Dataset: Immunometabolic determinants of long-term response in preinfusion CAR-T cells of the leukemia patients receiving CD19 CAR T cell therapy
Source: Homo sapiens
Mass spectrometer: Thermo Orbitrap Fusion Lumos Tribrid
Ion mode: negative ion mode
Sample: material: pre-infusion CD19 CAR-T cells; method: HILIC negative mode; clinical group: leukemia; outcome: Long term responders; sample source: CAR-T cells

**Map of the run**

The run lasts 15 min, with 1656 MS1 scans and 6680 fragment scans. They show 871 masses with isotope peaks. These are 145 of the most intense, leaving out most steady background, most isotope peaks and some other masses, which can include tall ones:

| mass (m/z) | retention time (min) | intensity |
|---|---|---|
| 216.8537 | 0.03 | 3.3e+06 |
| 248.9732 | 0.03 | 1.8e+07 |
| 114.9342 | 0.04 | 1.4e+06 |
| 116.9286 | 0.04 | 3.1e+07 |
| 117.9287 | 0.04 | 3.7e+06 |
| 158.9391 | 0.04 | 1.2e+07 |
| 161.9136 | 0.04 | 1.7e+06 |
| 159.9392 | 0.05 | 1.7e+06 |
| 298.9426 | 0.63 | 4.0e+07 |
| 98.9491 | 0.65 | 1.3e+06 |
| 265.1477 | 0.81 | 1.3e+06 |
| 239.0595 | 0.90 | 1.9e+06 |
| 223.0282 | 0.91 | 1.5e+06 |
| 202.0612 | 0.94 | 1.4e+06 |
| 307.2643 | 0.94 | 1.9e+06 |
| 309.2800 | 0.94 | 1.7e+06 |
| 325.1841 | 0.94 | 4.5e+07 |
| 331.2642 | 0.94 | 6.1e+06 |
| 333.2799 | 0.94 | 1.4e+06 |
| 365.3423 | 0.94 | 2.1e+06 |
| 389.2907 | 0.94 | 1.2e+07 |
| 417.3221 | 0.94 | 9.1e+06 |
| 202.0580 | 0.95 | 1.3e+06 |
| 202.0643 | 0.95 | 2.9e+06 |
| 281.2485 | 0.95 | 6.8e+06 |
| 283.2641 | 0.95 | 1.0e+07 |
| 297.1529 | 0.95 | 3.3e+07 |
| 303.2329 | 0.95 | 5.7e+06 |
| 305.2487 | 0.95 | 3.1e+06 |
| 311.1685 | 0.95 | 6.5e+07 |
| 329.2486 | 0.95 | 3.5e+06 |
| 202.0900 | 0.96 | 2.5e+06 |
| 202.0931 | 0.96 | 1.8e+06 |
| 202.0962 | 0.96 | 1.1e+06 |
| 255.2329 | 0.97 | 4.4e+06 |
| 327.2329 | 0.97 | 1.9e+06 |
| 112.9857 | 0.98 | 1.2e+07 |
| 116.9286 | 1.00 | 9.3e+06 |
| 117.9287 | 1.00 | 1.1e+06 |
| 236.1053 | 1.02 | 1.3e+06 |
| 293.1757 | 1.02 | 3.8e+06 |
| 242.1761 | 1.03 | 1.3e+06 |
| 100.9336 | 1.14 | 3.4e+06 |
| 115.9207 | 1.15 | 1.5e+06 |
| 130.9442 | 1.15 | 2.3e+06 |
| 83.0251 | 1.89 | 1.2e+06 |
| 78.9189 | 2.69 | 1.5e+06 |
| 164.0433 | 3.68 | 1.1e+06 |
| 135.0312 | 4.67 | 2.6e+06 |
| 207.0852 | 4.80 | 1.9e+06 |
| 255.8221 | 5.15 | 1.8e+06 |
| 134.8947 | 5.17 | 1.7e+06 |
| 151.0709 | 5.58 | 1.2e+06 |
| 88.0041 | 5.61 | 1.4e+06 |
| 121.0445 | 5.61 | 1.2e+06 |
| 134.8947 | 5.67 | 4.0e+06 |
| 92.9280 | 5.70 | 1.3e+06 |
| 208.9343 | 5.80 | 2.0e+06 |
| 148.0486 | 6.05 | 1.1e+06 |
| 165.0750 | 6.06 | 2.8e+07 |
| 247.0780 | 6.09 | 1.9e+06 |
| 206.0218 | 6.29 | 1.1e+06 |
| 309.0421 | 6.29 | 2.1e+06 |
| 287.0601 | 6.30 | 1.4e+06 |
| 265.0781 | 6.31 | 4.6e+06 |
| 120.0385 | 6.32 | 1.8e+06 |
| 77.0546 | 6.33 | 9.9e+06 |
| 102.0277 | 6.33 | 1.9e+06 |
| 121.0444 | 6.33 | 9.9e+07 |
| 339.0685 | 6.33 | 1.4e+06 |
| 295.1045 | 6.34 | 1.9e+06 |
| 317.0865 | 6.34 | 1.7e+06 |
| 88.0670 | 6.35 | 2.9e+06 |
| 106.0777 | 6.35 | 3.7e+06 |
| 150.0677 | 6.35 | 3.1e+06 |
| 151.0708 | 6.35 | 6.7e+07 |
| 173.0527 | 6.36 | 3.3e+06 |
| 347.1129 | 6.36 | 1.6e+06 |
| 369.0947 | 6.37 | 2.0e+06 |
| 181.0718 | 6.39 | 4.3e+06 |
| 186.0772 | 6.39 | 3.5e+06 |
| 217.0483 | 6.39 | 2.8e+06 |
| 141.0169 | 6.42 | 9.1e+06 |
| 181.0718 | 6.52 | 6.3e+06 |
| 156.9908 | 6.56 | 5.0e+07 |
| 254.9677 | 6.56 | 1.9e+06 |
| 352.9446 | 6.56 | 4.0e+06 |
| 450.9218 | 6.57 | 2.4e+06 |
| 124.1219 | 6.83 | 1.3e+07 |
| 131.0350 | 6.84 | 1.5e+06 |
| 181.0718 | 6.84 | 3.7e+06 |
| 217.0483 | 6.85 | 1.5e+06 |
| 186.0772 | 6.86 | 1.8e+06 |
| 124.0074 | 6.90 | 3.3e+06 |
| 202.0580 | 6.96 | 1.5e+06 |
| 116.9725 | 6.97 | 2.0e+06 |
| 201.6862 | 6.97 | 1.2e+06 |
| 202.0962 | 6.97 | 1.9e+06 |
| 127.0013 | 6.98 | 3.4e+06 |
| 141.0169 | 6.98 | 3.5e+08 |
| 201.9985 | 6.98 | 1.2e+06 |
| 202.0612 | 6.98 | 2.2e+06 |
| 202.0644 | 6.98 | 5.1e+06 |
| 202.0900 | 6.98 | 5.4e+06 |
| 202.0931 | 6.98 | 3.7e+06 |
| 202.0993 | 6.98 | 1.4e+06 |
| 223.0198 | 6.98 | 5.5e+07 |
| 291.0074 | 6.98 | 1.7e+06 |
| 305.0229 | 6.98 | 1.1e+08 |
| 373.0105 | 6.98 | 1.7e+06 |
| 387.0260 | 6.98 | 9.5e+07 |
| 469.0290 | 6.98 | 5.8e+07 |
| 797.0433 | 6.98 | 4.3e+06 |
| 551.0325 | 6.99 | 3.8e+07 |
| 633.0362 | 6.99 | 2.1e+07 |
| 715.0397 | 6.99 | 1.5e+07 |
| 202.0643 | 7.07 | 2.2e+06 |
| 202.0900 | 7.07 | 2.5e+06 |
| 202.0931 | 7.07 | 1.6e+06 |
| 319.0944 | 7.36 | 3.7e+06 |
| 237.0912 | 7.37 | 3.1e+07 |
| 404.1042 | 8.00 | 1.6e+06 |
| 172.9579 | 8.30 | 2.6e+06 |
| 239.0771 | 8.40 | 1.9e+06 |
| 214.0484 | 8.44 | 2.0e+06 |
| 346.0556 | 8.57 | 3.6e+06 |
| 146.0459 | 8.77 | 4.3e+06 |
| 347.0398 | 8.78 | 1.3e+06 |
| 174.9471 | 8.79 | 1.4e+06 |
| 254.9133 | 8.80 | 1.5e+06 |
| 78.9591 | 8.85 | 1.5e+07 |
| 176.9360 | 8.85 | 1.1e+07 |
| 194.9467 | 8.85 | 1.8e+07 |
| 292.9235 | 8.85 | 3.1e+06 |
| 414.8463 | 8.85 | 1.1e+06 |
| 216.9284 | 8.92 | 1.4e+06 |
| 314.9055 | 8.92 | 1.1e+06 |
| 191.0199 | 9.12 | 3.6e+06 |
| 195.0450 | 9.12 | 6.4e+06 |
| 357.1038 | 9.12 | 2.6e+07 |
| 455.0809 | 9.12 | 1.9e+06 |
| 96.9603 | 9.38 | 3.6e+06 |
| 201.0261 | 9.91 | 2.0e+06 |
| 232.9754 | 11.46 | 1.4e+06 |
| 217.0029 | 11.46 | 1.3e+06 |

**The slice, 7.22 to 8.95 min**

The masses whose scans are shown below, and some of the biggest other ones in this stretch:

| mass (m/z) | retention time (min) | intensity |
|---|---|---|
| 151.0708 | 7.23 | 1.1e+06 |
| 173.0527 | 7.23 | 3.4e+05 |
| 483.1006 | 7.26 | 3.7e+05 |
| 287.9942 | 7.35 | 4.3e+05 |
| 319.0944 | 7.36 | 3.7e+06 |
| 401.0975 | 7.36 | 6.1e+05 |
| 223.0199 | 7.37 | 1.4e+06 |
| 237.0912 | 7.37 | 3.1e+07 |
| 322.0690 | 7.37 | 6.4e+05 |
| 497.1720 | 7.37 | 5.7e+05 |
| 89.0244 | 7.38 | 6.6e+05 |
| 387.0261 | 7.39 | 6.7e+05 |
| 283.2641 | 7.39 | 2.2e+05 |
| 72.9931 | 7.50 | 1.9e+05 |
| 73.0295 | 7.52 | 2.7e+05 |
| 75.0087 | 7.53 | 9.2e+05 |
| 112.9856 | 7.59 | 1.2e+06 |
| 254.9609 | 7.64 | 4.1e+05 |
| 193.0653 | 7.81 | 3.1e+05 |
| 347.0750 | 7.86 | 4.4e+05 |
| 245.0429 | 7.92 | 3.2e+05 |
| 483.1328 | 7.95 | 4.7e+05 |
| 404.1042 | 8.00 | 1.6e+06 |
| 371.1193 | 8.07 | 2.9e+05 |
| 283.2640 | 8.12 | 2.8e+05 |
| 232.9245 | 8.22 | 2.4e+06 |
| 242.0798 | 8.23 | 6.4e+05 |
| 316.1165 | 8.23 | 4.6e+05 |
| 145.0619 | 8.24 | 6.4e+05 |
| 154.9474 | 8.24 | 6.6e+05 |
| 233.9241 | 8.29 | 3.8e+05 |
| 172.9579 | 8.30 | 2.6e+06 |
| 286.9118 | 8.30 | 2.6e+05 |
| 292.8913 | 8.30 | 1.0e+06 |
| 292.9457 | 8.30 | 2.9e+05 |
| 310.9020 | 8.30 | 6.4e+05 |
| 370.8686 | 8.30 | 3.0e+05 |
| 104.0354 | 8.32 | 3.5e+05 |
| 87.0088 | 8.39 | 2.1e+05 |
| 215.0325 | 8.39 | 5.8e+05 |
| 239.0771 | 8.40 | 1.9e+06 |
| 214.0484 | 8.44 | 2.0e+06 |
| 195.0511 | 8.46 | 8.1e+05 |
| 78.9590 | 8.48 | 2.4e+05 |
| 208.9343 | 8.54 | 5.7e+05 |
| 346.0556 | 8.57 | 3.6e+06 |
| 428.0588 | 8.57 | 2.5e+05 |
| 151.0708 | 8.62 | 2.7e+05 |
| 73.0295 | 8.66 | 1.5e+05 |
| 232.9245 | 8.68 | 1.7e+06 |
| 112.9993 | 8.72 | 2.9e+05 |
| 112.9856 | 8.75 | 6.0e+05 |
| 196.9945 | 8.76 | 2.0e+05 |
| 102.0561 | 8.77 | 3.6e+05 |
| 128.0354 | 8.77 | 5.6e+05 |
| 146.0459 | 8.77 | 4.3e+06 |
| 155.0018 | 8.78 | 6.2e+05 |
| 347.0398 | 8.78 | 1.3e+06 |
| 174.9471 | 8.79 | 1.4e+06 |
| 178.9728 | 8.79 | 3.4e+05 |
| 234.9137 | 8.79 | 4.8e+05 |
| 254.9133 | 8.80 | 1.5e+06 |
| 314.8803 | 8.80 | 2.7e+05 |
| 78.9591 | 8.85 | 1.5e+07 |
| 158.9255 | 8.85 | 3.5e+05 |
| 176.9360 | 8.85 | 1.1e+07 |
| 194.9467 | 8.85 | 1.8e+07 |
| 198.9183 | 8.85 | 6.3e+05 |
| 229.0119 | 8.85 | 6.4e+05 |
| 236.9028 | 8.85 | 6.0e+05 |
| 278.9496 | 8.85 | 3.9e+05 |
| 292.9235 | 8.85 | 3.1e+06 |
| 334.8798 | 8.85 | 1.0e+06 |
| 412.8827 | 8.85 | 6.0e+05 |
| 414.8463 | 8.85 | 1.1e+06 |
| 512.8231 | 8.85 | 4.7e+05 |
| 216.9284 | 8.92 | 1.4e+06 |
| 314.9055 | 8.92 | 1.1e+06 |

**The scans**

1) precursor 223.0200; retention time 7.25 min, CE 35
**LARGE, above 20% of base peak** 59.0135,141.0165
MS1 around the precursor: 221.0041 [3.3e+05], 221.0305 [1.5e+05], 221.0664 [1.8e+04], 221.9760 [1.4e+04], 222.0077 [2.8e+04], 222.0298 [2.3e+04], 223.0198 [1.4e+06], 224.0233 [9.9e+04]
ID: Probably not a sample metabolite as such: salt cluster ion, C6H9O6Na2-.

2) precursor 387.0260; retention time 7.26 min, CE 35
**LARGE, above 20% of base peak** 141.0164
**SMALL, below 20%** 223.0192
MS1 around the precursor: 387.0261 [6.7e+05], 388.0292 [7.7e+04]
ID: Probably not a sample metabolite as such: salt cluster ion, C10H15O10Na4-.

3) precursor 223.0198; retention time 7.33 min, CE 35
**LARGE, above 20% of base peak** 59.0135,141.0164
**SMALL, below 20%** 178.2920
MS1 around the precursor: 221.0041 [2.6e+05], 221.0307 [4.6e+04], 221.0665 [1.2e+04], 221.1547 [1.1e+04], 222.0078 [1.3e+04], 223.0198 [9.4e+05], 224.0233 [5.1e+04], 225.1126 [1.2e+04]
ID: Probably not a sample metabolite as such: salt cluster ion, C6H9O6Na2-.

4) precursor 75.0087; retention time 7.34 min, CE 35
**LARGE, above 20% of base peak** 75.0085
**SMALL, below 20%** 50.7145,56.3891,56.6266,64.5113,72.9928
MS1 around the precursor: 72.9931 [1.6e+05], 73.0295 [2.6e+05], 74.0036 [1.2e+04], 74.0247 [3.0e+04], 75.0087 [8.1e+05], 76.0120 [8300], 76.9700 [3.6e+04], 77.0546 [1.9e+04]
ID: Ion formula C2H3O3-; adduct and structure open. A better scan would help confirm this.

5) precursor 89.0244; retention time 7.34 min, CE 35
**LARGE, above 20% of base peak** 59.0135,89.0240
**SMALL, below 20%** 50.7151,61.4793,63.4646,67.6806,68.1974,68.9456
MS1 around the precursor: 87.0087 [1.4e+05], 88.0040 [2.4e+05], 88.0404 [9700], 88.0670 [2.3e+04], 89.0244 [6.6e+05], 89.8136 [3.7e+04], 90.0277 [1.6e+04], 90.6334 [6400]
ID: Ion C3H5O3-, likely [M-H]- of C3H6O3; structure open. A better scan would help confirm this.
Assigned peaks: 59.0135: C2H3O2- (CH2O lost); 89.0240: precursor
Chance of each structure for C3H6O3 [M-H]-: 3-hydroxypropionic acid, O=C(O)CCO: 0.32; Methoxyacetic acid, COCC(=O)O: 0.11; 3-(hydroxymethyl)oxiran-2-ol, OCC1OC1O: 0.08; something else: 0.49

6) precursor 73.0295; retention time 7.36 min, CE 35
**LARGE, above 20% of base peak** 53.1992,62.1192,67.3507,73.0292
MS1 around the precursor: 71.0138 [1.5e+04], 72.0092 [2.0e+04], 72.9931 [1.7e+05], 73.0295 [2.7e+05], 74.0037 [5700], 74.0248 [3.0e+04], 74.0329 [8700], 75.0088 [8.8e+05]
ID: Ion formula C3H5O2-; adduct and structure open. A better scan would help confirm this.

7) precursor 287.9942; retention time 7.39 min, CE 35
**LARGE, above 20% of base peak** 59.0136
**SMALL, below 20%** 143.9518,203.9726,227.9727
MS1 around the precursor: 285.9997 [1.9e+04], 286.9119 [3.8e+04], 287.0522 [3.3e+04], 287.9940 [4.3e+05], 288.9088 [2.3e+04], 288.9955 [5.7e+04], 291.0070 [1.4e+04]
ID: Fragments with one fitting formula: 59.0136 C2H3O2-. Tentative formulas, best first: C8H8N3O5P2-, score 0.35. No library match.

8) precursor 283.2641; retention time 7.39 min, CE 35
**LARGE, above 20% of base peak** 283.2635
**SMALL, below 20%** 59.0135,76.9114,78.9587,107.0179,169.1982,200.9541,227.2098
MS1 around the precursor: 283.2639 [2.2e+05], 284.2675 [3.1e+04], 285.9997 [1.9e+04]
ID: Ion C18H35O2-, likely [M-H]- of C18H36O2; structure open.

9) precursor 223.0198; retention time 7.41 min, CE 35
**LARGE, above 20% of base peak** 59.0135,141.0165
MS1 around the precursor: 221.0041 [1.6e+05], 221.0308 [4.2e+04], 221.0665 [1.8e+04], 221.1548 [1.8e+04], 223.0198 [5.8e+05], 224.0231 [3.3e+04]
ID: Probably not a sample metabolite as such: salt cluster ion, C6H9O6Na2-.

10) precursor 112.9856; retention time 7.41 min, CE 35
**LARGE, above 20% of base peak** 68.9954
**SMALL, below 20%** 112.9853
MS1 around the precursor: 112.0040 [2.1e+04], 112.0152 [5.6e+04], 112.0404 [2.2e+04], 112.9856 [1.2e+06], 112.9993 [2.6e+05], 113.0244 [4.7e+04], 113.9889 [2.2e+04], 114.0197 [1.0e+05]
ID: [M-H]- of C2HF3O2, probably Trifluoroacetic acid, O=C(O)C(F)(F)F. Class: Carboxylic acids and derivatives. A better scan would help confirm this.
Assigned peaks: 68.9954: CF3- (CO2 lost); 112.9853: precursor
Chance of each structure for C2HF3O2 [M-H]-: Trifluoroacetic acid, O=C(O)C(F)(F)F: 0.77; something else: 0.23

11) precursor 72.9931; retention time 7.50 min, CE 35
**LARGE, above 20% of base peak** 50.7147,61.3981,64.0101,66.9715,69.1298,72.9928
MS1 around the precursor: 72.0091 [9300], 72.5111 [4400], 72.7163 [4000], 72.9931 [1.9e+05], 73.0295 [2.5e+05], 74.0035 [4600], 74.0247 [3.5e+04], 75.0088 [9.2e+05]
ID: Ion formula C2HO3-; adduct and structure open. This ion alone may not settle the call. The spectrum may be mixed.

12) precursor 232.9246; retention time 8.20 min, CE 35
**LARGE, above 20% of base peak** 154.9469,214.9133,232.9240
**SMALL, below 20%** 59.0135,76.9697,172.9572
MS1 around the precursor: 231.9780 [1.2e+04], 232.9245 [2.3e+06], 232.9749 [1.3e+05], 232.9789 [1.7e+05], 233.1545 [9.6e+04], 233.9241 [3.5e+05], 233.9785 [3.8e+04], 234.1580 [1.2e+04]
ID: Likely inorganic or metal-containing ion.

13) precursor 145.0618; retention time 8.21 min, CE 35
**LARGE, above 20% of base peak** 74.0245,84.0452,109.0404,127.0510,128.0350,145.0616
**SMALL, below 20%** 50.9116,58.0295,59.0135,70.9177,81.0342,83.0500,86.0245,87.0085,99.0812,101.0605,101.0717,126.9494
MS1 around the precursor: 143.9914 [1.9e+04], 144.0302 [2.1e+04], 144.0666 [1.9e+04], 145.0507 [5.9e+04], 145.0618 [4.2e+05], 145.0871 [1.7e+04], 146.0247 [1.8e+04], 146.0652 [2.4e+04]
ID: [M-H]- of C5H10N2O3, probably Glutamine, NC(=O)CCC(N)C(=O)O. Class: Carboxylic acids and derivatives.
Assigned peaks: 58.0295: C2H4NO- (C3H5NO2 lost); 59.0135: C2H3O2- acetate or sugar cross-ring ion; 74.0245: C2H4NO2- glycinate; 84.0452: C4H6NO- (CH3NO2 lost); 86.0245: C3H4NO2- (C2H5NO lost); 87.0085: C3H3O3- (C2H6N2 lost); 101.0717: C4H9N2O- (CO2 lost); 109.0404: C5H5N2O- (2 H2O lost); 127.0510: C5H7N2O2- (H2O lost); 128.0350: C5H6NO3- (NH3 lost); 145.0616: precursor
Chance of each structure for C5H10N2O3 [M-H]-: Glutamine, NC(=O)CCC(N)C(=O)O: 0.82; something else: 0.18

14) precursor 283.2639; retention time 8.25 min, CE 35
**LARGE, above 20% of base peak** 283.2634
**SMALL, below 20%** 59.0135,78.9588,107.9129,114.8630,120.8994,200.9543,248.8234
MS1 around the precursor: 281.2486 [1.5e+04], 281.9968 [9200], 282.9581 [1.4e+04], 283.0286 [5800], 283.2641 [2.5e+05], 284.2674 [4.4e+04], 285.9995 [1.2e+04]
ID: Ion formula C18H35O2-; adduct and structure open.

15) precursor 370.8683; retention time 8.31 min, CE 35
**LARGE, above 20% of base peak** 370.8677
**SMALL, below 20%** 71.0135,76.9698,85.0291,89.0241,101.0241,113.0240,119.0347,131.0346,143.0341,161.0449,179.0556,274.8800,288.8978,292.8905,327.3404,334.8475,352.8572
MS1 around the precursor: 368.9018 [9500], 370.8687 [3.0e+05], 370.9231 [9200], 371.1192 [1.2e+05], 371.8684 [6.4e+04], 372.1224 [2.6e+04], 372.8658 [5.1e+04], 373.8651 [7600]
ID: Mass differences fit H2O to 352.8572. Fragments with one fitting formula: 161.0449 C6H9O5-, 131.0346 C5H7O4-, 113.0240 C5H5O3-, 101.0241 C4H5O3-, 89.0241 C3H5O3-, 85.0291 C4H5O2-, 71.0135 C3H3O2-. Possible markers: 113.0240 (hexuronic acid or hexose fragment), 89.0241 (lactate). Formula: undetermined. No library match.

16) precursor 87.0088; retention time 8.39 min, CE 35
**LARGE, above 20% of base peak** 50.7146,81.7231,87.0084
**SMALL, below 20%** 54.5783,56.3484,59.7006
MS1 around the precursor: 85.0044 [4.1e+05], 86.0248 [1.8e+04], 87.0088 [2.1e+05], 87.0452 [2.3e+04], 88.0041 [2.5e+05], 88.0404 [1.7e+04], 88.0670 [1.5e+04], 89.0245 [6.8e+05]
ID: Ion formula C3H3O3-; adduct and structure open. A better scan would help confirm this.

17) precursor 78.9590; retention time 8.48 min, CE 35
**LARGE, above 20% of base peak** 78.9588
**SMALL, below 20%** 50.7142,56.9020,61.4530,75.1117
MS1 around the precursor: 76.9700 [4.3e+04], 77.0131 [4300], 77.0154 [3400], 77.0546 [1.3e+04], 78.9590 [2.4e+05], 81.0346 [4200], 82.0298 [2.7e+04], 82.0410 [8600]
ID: Ion formula O3P-; adduct and structure open. May be an in-source fragment.

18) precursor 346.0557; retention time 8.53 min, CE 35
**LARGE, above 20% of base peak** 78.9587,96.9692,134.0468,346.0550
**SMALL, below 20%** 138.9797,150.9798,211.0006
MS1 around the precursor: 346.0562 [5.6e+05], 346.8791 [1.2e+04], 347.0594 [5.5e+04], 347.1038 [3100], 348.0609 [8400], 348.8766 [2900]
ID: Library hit: adenosine 5'-monophosphate; C10H14N5O7P; [M-H]-; Nc1ncnc2c1ncn2C1OC(COP(=O)(O)O)C(O)C1O. Could also be 2'-Deoxyguanosine 5'-monophosphate (Nc1nc(=O)c2ncn(C3CC(O)C(COP(=O)(O)O)O3)c2[nH]1). Compound class: Nucleosides, nucleotides, and analogues / Purine nucleotides.
Assigned peaks: 78.9587: O3P-; 96.9692: H2O4P-; 134.0468: C5H4N5-; 138.9797: C2H4O5P-; 150.9798: C3H4O5P-; 211.0006: C5H8O7P-; 346.0550: precursor

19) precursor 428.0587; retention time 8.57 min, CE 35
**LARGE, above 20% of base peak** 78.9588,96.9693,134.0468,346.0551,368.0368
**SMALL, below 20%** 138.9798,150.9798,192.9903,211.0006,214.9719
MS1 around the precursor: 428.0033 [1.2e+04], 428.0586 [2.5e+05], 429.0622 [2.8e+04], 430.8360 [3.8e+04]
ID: Elutes with scan 18, and together they fit one molecule, C10H14N5O7P, as [M-H]- there and [M-H+CH3COONa]- here. Going by this scan only: Mass differences fit C2H4O2 to 368.0368. Fragments with one fitting formula: 134.0468 C5H4N5-. Possible markers: 134.0468 (deprotonated adenine). Formula: undetermined. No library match.

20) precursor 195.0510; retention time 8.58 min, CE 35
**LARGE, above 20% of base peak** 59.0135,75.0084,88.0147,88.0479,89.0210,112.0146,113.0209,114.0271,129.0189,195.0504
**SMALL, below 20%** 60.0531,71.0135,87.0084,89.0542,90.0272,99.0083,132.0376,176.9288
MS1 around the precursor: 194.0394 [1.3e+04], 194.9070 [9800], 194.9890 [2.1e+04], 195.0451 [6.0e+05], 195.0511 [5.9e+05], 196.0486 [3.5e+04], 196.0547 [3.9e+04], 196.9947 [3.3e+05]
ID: Ion C6H11O7-, likely [M-H]- of C6H12O7; structure open. Much of the strong signal is not assigned to this ion. The spectrum may be mixed.

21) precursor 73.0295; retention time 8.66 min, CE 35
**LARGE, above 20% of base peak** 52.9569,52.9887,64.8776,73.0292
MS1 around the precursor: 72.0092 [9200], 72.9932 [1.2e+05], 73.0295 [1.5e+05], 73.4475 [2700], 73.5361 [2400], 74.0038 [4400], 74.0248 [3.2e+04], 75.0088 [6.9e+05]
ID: Ion formula C3H5O2-; adduct and structure open. May be an in-source fragment.

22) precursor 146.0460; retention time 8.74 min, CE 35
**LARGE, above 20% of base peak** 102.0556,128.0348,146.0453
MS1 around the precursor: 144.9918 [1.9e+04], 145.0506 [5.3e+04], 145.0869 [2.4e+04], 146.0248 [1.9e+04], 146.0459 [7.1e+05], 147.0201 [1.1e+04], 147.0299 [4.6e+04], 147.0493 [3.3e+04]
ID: [M-H]- of C5H9NO4; best candidate, uncertain: glutamic acid, NC(CCC(=O)O)C(=O)O. Class: Carboxylic acids and derivatives.
Assigned peaks: 102.0556: C4H8NO2- (CO2 lost); 128.0348: C5H6NO3- (H2O lost); 146.0453: precursor
Chance of each structure for C5H9NO4 [M-H]-: glutamic acid, NC(CCC(=O)O)C(=O)O: 0.65; something else: 0.35

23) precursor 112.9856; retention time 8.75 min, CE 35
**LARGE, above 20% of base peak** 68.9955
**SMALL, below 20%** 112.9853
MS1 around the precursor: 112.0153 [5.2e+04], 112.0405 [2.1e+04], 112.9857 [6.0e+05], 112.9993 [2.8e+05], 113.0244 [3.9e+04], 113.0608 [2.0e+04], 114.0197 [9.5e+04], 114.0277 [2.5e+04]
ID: [M-H]- of C2HF3O2; best candidate, uncertain: Trifluoroacetic acid, O=C(O)C(F)(F)F. Class: Carboxylic acids and derivatives.
Assigned peaks: 68.9955: CF3- (CO2 lost); 112.9853: precursor
Chance of each structure for C2HF3O2 [M-H]-: Trifluoroacetic acid, O=C(O)C(F)(F)F: 0.60; 2,2-difluoro-2-hydroxyacetyl fluoride, O=C(F)C(O)(F)F: 0.10; 3,3,4-trifluorodioxetane, FC1OOC1(F)F: 0.03; something else: 0.27

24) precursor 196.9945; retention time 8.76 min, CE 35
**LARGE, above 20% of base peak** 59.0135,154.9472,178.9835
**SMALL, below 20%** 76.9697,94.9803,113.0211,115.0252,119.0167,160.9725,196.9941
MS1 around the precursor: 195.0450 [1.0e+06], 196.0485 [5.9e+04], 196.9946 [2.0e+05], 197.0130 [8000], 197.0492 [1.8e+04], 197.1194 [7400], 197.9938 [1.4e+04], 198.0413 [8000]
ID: Mass differences fit H2O to 178.9835, C3H6 to 154.9472. Tentative formulas, best first: C5H9O4S2-, score 0.77. Top candidate: [M-H]- of C5H10O4S2. Assuming C5H9O4S2-: assigned ions: 178.9835 C5H7O3S2-, 154.9472 C2H3O4S2-, 119.0167 C4H7O2S-, 94.9803 CH3O3S-, 76.9697 CHO2S-, 59.0135 C2H3O2-. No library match.

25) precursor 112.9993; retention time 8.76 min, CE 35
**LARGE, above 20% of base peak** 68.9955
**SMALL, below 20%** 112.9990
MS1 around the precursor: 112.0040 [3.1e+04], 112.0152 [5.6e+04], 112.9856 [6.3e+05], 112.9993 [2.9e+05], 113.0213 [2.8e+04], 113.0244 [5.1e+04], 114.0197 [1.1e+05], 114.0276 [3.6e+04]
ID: Ion C3HN2O3-, likely [M-H]- of C3H2N2O3; structure open. Much of the strong signal is not assigned to this ion. The spectrum may be mixed.

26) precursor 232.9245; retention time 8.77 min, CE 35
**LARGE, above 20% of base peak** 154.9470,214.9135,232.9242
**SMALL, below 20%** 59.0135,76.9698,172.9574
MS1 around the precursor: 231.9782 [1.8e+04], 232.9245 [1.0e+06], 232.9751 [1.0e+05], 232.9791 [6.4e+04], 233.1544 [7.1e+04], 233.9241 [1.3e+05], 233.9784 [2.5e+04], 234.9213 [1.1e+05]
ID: Likely inorganic or metal-containing ion.

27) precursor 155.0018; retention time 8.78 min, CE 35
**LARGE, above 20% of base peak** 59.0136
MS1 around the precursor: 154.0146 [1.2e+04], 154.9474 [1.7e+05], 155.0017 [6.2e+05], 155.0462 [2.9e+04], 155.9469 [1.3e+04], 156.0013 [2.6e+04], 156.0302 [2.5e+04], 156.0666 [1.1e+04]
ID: Best ion formula, uncertain: C3H7O5S-. The call may need more than this one scan.
Assigned peaks: 59.0136: C2H3O2- (CH4O3S lost)
Chance of each structure for C3H8O5S [M-H]-: LLQ, O=S(=O)(O)CC(O)CO: 0.45; 2,2-dihydroxypropane-1-sulfonic acid, CC(O)(O)CS(=O)(=O)O: 0.03; something else: 0.52

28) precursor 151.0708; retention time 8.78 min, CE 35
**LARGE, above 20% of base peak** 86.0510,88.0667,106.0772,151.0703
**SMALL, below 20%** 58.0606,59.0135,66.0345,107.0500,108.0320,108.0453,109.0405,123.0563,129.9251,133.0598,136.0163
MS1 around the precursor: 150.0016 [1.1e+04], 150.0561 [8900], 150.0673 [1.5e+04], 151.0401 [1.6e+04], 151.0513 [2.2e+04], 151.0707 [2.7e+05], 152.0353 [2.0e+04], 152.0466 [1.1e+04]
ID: Fragments with one fitting formula: 59.0135 C2H3O2-. Formula: undetermined. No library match.

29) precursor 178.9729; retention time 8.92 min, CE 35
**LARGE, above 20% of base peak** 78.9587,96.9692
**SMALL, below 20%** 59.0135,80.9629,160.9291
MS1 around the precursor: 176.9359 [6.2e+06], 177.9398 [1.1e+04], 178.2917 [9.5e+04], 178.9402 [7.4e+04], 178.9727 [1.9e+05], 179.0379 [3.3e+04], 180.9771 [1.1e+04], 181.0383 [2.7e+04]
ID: Probably not a sample metabolite as such: salt cluster ion, C2H5O6PNa-. The spectrum may be mixed.

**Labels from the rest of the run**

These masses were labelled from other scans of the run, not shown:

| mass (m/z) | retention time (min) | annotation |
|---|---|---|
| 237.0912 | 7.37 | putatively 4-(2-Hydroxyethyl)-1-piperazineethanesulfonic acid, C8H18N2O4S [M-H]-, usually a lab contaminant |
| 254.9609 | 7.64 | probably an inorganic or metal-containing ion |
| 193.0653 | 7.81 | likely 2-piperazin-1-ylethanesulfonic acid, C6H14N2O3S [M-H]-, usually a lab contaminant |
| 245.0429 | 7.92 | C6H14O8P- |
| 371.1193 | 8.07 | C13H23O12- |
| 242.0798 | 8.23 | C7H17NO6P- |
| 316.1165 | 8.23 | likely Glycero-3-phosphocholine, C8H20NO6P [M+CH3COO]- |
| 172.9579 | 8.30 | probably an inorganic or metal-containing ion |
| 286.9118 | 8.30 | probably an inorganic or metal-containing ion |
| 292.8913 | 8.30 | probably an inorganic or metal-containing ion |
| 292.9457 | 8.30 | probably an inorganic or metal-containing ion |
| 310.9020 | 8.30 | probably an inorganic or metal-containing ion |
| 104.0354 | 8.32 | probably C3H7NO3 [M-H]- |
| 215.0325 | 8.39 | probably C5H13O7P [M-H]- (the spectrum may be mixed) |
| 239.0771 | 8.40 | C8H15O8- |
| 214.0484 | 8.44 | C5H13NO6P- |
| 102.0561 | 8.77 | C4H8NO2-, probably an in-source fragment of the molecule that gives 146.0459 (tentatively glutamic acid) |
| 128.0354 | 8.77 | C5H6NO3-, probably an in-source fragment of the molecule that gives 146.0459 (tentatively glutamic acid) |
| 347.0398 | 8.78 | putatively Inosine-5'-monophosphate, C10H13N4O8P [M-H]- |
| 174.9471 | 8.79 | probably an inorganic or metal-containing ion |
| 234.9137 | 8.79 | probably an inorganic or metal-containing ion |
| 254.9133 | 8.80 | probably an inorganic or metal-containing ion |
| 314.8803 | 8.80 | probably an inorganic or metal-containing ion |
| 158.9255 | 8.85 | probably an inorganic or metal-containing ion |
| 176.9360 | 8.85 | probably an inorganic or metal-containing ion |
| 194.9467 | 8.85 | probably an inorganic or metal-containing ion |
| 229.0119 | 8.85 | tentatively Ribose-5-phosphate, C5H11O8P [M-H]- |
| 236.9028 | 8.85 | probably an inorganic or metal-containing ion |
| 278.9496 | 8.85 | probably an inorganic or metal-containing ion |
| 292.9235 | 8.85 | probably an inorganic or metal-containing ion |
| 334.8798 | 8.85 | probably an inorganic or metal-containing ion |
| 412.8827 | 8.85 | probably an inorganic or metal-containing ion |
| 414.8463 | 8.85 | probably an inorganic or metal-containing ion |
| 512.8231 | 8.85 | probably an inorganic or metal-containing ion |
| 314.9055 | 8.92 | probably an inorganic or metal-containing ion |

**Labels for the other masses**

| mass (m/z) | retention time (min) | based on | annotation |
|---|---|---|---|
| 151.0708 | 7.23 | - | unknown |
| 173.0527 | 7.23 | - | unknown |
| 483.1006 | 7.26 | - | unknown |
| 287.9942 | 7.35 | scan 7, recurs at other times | unknown (perhaps background, or a peak's tail) |
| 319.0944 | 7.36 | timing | probably [M-H+CH3COONa]- of the molecule that gives 237.0912 (C8H18N2O4S), usually a lab contaminant |
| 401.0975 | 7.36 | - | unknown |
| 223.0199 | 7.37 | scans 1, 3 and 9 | probably a salt cluster ion |
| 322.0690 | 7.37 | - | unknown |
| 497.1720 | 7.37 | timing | probably [2M+Na-2H]- of the molecule that gives 237.0912 (C8H18N2O4S), usually a lab contaminant |
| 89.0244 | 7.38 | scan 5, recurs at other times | probably C3H6O3 [M-H]- (perhaps background, or a peak's tail) |
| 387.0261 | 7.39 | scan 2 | probably a salt cluster ion |
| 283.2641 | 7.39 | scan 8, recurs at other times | probably C18H36O2 [M-H]- (perhaps background, or a peak's tail) |
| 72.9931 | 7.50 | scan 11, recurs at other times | probably C2HO3- (the spectrum may be mixed) (perhaps background, or a peak's tail) |
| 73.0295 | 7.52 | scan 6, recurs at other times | probably C3H5O2- (perhaps background, or a peak's tail) |
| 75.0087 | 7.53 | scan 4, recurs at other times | probably C2H3O3- (perhaps background, or a peak's tail) |
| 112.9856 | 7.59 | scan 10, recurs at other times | likely Trifluoroacetic acid, C2HF3O2 [M-H]-, usually a lab contaminant (perhaps background, or a peak's tail) |
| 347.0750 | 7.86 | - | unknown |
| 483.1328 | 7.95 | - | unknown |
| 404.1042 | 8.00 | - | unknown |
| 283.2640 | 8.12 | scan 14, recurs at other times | probably C18H35O2- (perhaps background, or a peak's tail) |
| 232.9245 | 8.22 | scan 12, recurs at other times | probably an inorganic or metal-containing ion (perhaps background, or a peak's tail) |
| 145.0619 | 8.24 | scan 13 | likely Glutamine, C5H10N2O3 [M-H]- |
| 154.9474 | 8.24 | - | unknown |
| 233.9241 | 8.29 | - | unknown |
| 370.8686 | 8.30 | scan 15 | unknown |
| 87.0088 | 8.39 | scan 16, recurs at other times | probably C3H3O3- (perhaps background, or a peak's tail) |
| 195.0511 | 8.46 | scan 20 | probably C6H12O7 [M-H]- (the spectrum may be mixed) |
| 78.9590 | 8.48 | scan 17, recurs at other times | probably O3P- (perhaps background, or a peak's tail) |
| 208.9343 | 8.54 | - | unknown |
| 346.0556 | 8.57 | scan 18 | putatively adenosine 5'-monophosphate or an isomer, C10H14N5O7P [M-H]- |
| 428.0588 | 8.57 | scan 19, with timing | probably [M-H+CH3COONa]- of the molecule that gives 346.0556 (putatively adenosine 5'-monophosphate or an isomer) |
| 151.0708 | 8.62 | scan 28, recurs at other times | unknown (perhaps background, or a peak's tail) |
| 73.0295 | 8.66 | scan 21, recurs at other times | probably C3H5O2- (perhaps background, or a peak's tail) |
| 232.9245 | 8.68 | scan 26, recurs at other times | probably an inorganic or metal-containing ion (perhaps background, or a peak's tail) |
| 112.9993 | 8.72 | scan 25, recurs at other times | probably C3H2N2O3 [M-H]- (the spectrum may be mixed) (perhaps background, or a peak's tail) |
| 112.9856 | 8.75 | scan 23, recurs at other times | tentatively Trifluoroacetic acid, C2HF3O2 [M-H]-, usually a lab contaminant (perhaps background, or a peak's tail) |
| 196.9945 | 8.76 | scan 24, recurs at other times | unknown (perhaps background, or a peak's tail) |
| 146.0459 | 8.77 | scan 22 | tentatively glutamic acid, C5H9NO4 [M-H]- |
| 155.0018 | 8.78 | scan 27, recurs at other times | tentatively C3H7O5S- (perhaps background, or a peak's tail) |
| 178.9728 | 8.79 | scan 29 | probably a salt cluster ion |
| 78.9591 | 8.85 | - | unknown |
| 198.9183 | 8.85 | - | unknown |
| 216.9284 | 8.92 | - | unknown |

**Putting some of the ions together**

- At 7.37 min, 3 masses probably come from one molecule, putatively 4-(2-Hydroxyethyl)-1-piperazineethanesulfonic acid (C8H18N2O4S), usually a lab contaminant: 237.0912 [M-H]-, 319.0944 [M-H+CH3COONa]- and 497.1720 [2M+Na-2H]-.
- At 8.57 min, 2 masses probably come from one molecule, putatively adenosine 5'-monophosphate or an isomer (C10H14N5O7P): 346.0556 [M-H]- and 428.0588 [M-H+CH3COONa]-.
- At 8.77 min, 3 masses probably come from one molecule, tentatively glutamic acid (C5H9NO4): 146.0459 [M-H]-, 102.0561 fragment and 128.0354 fragment.